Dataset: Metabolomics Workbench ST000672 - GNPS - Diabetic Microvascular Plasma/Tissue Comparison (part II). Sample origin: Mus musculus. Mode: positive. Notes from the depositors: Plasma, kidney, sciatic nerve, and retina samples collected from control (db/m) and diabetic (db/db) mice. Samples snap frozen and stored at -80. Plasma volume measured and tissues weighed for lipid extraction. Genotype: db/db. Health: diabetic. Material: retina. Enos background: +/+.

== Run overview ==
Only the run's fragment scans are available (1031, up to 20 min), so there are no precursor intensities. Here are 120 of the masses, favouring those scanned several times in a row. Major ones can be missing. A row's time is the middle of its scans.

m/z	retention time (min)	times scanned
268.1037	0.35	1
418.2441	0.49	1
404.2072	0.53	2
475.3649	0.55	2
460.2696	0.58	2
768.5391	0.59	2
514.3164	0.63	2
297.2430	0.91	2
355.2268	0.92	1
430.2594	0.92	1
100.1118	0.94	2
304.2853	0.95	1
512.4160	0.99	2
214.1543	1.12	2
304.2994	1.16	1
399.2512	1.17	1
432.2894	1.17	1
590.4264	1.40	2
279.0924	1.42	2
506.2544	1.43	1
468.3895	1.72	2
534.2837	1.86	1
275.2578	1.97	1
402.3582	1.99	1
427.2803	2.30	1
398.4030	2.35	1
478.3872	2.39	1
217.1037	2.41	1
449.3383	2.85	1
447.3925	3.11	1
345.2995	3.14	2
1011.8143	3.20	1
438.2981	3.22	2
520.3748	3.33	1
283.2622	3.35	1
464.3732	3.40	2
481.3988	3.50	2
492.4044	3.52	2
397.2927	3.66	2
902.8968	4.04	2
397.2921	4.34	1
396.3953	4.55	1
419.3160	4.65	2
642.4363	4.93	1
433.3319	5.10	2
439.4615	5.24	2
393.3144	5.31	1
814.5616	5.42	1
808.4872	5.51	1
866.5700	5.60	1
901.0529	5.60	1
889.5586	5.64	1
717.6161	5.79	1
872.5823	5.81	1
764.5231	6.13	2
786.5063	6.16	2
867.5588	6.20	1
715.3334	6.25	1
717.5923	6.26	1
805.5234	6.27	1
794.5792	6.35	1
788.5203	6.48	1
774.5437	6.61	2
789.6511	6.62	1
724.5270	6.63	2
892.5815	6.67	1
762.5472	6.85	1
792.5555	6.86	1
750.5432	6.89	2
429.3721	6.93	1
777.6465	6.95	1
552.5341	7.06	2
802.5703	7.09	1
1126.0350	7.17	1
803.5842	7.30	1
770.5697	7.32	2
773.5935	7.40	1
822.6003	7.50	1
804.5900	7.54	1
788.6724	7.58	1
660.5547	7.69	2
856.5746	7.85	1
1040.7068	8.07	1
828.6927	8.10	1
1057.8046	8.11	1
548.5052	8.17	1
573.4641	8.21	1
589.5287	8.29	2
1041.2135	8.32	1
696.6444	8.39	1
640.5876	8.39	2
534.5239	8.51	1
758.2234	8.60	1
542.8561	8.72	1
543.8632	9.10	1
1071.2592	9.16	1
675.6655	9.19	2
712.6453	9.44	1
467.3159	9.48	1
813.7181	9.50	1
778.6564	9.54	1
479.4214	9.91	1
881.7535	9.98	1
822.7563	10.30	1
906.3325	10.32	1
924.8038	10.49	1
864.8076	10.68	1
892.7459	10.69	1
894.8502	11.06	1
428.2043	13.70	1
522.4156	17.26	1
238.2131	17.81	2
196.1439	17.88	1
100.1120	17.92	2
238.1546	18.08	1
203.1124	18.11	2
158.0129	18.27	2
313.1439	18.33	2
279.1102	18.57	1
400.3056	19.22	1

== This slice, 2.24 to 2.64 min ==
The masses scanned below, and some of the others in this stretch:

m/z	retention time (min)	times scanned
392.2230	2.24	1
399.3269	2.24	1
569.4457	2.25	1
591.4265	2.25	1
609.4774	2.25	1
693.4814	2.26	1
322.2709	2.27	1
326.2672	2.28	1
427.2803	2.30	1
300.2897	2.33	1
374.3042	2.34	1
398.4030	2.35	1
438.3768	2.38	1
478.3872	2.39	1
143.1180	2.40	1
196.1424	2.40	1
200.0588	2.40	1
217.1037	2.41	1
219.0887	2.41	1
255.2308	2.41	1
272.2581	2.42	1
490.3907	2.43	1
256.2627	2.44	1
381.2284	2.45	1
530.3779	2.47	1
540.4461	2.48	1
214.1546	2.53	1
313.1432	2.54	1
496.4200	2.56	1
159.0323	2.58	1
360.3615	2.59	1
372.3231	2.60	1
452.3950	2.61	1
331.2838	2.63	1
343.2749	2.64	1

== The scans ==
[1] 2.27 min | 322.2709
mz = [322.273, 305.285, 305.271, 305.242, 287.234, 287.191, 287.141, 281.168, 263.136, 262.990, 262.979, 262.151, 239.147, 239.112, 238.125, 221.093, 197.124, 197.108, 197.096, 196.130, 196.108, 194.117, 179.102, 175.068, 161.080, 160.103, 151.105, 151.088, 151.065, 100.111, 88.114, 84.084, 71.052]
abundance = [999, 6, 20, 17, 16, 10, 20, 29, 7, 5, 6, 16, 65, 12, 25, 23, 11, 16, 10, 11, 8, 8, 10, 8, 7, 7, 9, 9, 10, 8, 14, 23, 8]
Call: Composition C18H37NNaO2+; not identified further. This ion alone may not settle the call.

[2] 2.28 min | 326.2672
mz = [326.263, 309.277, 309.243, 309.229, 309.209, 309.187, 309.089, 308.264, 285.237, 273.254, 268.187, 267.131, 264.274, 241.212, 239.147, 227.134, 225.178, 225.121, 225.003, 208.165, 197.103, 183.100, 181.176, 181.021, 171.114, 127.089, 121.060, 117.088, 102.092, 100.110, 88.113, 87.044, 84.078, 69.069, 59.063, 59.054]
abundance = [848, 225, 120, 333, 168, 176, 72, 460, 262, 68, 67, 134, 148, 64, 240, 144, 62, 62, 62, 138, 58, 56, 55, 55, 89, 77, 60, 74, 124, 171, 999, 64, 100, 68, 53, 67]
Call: Low-mass fragments fit 88.113 C5H14N+, 87.044 C4H7O2+, 69.069 C5H9+.

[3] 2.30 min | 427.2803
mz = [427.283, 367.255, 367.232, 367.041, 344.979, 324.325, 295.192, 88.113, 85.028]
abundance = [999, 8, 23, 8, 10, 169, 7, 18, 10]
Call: Best ion formula, uncertain: C25H40NaO4+. This ion alone may not settle the call.

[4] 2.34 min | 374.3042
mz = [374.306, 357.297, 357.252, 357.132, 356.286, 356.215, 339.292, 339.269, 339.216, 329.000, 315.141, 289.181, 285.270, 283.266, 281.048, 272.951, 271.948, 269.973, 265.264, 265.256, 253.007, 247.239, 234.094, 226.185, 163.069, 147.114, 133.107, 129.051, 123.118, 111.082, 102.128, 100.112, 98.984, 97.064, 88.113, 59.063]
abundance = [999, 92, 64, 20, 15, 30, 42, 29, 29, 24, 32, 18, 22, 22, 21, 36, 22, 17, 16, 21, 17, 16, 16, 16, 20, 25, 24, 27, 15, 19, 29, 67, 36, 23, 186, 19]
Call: Best ion formula, uncertain: C24H40NO2+. This scan alone may not settle the call.

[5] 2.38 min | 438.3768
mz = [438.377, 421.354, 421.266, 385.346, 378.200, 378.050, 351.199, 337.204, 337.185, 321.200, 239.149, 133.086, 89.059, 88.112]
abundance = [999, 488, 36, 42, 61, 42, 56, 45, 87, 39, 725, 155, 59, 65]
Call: Likely formula C23H48O6 ([M+NH4]+, ion C23H52NO6+). (p = 0.82). Class: Organooxygen compounds. This scan alone may not settle the call.
Ranked candidates for C23H48O6 [M+NH4]+: 2-[2-[2-[2-(2-tridecoxyethoxy)ethoxy]ethoxy]ethoxy]ethanol, CCCCCCCCCCCCCOCCOCCOCCOCCOCCO: 0.33 | none of these: 0.67
Annotated peaks: 239.149 C10H23O6+ | 421.354 C23H49O6+ | 438.377 C23H52NO6+ (precursor)

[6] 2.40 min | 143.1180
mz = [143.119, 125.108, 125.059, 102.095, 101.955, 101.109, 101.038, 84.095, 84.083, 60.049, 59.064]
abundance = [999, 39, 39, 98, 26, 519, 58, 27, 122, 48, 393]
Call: Best ion formula, uncertain: C7H15N2O+. This ion alone may not settle the call.

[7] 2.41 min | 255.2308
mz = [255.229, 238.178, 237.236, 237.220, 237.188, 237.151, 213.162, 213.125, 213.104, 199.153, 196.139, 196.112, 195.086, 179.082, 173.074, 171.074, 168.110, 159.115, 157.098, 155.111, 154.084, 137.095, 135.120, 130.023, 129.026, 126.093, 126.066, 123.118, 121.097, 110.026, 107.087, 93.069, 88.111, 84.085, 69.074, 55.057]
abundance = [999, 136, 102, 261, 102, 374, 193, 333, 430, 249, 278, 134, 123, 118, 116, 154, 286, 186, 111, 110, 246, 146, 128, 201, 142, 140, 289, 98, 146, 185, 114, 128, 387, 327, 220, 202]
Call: Neutral losses: H2O to 237.220.

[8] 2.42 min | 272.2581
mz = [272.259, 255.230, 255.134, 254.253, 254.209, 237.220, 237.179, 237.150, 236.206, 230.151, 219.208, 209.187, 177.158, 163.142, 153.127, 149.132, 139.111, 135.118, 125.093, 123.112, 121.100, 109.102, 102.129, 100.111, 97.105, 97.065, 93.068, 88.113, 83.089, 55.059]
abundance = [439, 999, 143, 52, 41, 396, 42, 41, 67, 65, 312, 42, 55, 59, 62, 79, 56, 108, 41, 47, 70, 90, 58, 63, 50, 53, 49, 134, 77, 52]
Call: Best ion formula, uncertain: C16H34NO2+. This ion alone may not settle the call.

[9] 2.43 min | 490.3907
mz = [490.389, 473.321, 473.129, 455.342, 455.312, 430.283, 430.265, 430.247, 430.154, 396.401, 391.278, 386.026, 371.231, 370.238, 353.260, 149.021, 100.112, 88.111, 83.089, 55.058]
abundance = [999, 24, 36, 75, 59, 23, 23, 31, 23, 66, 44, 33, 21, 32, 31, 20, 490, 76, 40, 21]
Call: Best ion formula, uncertain: C30H52NO4+. This scan alone may not settle the call. (p = 0.87).
Annotated peaks: 100.112 C6H14N+ | 490.389 C30H52NO4+ (precursor)

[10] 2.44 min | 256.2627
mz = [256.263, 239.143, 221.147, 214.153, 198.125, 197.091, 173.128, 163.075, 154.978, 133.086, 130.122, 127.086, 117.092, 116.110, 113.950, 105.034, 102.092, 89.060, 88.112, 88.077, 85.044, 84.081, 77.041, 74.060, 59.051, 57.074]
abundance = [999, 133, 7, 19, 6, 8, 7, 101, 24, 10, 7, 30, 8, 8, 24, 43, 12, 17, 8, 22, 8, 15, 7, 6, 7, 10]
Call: Best ion formula, uncertain: C16H34NO+.

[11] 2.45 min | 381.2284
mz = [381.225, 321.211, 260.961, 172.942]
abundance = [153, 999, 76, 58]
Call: Candidate ion formulas, none certain: C22H29N4O2+ 0.19.

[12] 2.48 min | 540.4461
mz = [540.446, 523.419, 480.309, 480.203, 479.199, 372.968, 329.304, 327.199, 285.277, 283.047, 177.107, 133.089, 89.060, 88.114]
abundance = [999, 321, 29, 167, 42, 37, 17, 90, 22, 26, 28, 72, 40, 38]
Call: Best ion formula, uncertain: C28H62NO8+. This scan alone may not settle the call. (p = 0.82).
Annotated peaks: 523.419 C28H59O8+ | 540.446 C28H62NO8+ (precursor)

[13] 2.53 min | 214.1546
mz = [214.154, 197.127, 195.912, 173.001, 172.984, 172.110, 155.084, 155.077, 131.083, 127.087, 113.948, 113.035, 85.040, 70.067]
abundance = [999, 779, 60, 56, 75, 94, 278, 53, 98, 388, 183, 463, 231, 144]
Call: Best ion formula, uncertain: C10H20N3O2+. This scan alone may not settle the call. (p = 0.75).
Annotated peaks: 85.040 C3H5N2O+ | 113.035 C4H5N2O2+ | 127.087 C6H11N2O+ | 197.127 C10H17N2O2+ | 214.154 C10H20N3O2+ (precursor)

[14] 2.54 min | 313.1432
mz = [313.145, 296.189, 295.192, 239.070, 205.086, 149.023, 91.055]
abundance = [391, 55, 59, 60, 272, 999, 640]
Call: [M+H]+ of C19H20O4; probably Benzyl butyl phthalate, CCCCOC(=O)c1ccccc1C(=O)OCc1ccccc1 or a near isomer. (p = 0.80). Class: Benzene and substituted derivatives.
Ranked candidates for C19H20O4 [M+H]+: Benzyl butyl phthalate, CCCCOC(=O)c1ccccc1C(=O)OCc1ccccc1: 0.45 | none of these: 0.55
Annotated peaks: 91.055 C7H7+ | 149.023 C8H5O3+ | 205.086 C12H13O3+ | 239.070 C15H11O3+ | 313.145 C19H21O4+ (precursor)

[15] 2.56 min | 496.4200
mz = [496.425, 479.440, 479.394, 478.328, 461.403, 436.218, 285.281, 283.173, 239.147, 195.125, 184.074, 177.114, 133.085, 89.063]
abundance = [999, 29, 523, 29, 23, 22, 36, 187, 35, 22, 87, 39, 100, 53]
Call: Likely formula C26H54O7 ([M+NH4]+, ion C26H58NO7+). This scan alone may not settle the call. (p = 0.84).
Ranked candidates for C26H54O7 [M+NH4]+: 3,6,9,12,15,18-Hexaoxadotriacontan-1-ol, CCCCCCCCCCCCCCOCCOCCOCCOCCOCCOCCO: 0.39 | CCCCCCCCCCCCC(C)OCCOCCOCCOCCOCCOCCO (in silico): 0.04 | none of these: 0.57
Annotated peaks: 479.394 C26H55O7+ | 496.425 C26H58NO7+ (precursor)

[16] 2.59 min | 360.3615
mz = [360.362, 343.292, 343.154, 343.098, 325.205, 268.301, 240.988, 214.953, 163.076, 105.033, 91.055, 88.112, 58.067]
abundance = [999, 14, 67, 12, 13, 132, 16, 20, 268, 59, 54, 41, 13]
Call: Composition C25H46N+; not identified further.

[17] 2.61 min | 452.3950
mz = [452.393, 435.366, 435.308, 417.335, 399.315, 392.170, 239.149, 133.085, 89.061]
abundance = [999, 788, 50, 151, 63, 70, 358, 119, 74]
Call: Tentatively CCCCCCCCCCCCCCOCCOCCOCCOCCOCCO or a related isomer (C24H50O6, [M+NH4]+). (p = 0.60). Class: Organooxygen compounds.
Annotated peaks: 239.149 C10H23O6+ | 435.366 C24H51O6+ | 452.393 C24H54NO6+ (precursor)

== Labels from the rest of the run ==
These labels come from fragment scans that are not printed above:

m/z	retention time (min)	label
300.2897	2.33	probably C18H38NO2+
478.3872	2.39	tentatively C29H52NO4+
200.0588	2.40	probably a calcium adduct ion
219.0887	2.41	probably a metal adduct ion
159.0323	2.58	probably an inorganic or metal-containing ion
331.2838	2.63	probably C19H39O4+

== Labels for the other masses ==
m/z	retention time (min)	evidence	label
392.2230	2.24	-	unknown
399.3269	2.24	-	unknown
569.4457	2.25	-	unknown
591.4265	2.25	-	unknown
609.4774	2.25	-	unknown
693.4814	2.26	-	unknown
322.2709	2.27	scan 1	probably C18H37NNaO2+
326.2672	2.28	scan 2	unknown
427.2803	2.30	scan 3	tentatively C25H40NaO4+
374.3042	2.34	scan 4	tentatively C24H40NO2+
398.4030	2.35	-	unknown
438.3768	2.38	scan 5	probably C23H48O6 [M+NH4]+
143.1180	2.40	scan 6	tentatively C7H15N2O+
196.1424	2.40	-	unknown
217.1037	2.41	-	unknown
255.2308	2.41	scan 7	unknown
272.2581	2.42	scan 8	tentatively C16H34NO2+
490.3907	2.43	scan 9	tentatively C30H52NO4+
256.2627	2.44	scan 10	tentatively C16H34NO+
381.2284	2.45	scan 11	unknown
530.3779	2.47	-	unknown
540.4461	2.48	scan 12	tentatively C28H62NO8+
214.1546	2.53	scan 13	tentatively C10H20N3O2+
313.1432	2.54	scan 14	likely Benzyl butyl phthalate or an isomer, C19H20O4 [M+H]+, usually a lab contaminant
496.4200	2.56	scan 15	probably C26H54O7 [M+NH4]+
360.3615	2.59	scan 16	probably C25H46N+
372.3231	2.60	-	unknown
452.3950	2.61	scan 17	tentatively CCCCCCCCCCCCCCOCCOCCOCCOCCOCCO or an isomer, C24H50O6 [M+NH4]+, usually a lab contaminant
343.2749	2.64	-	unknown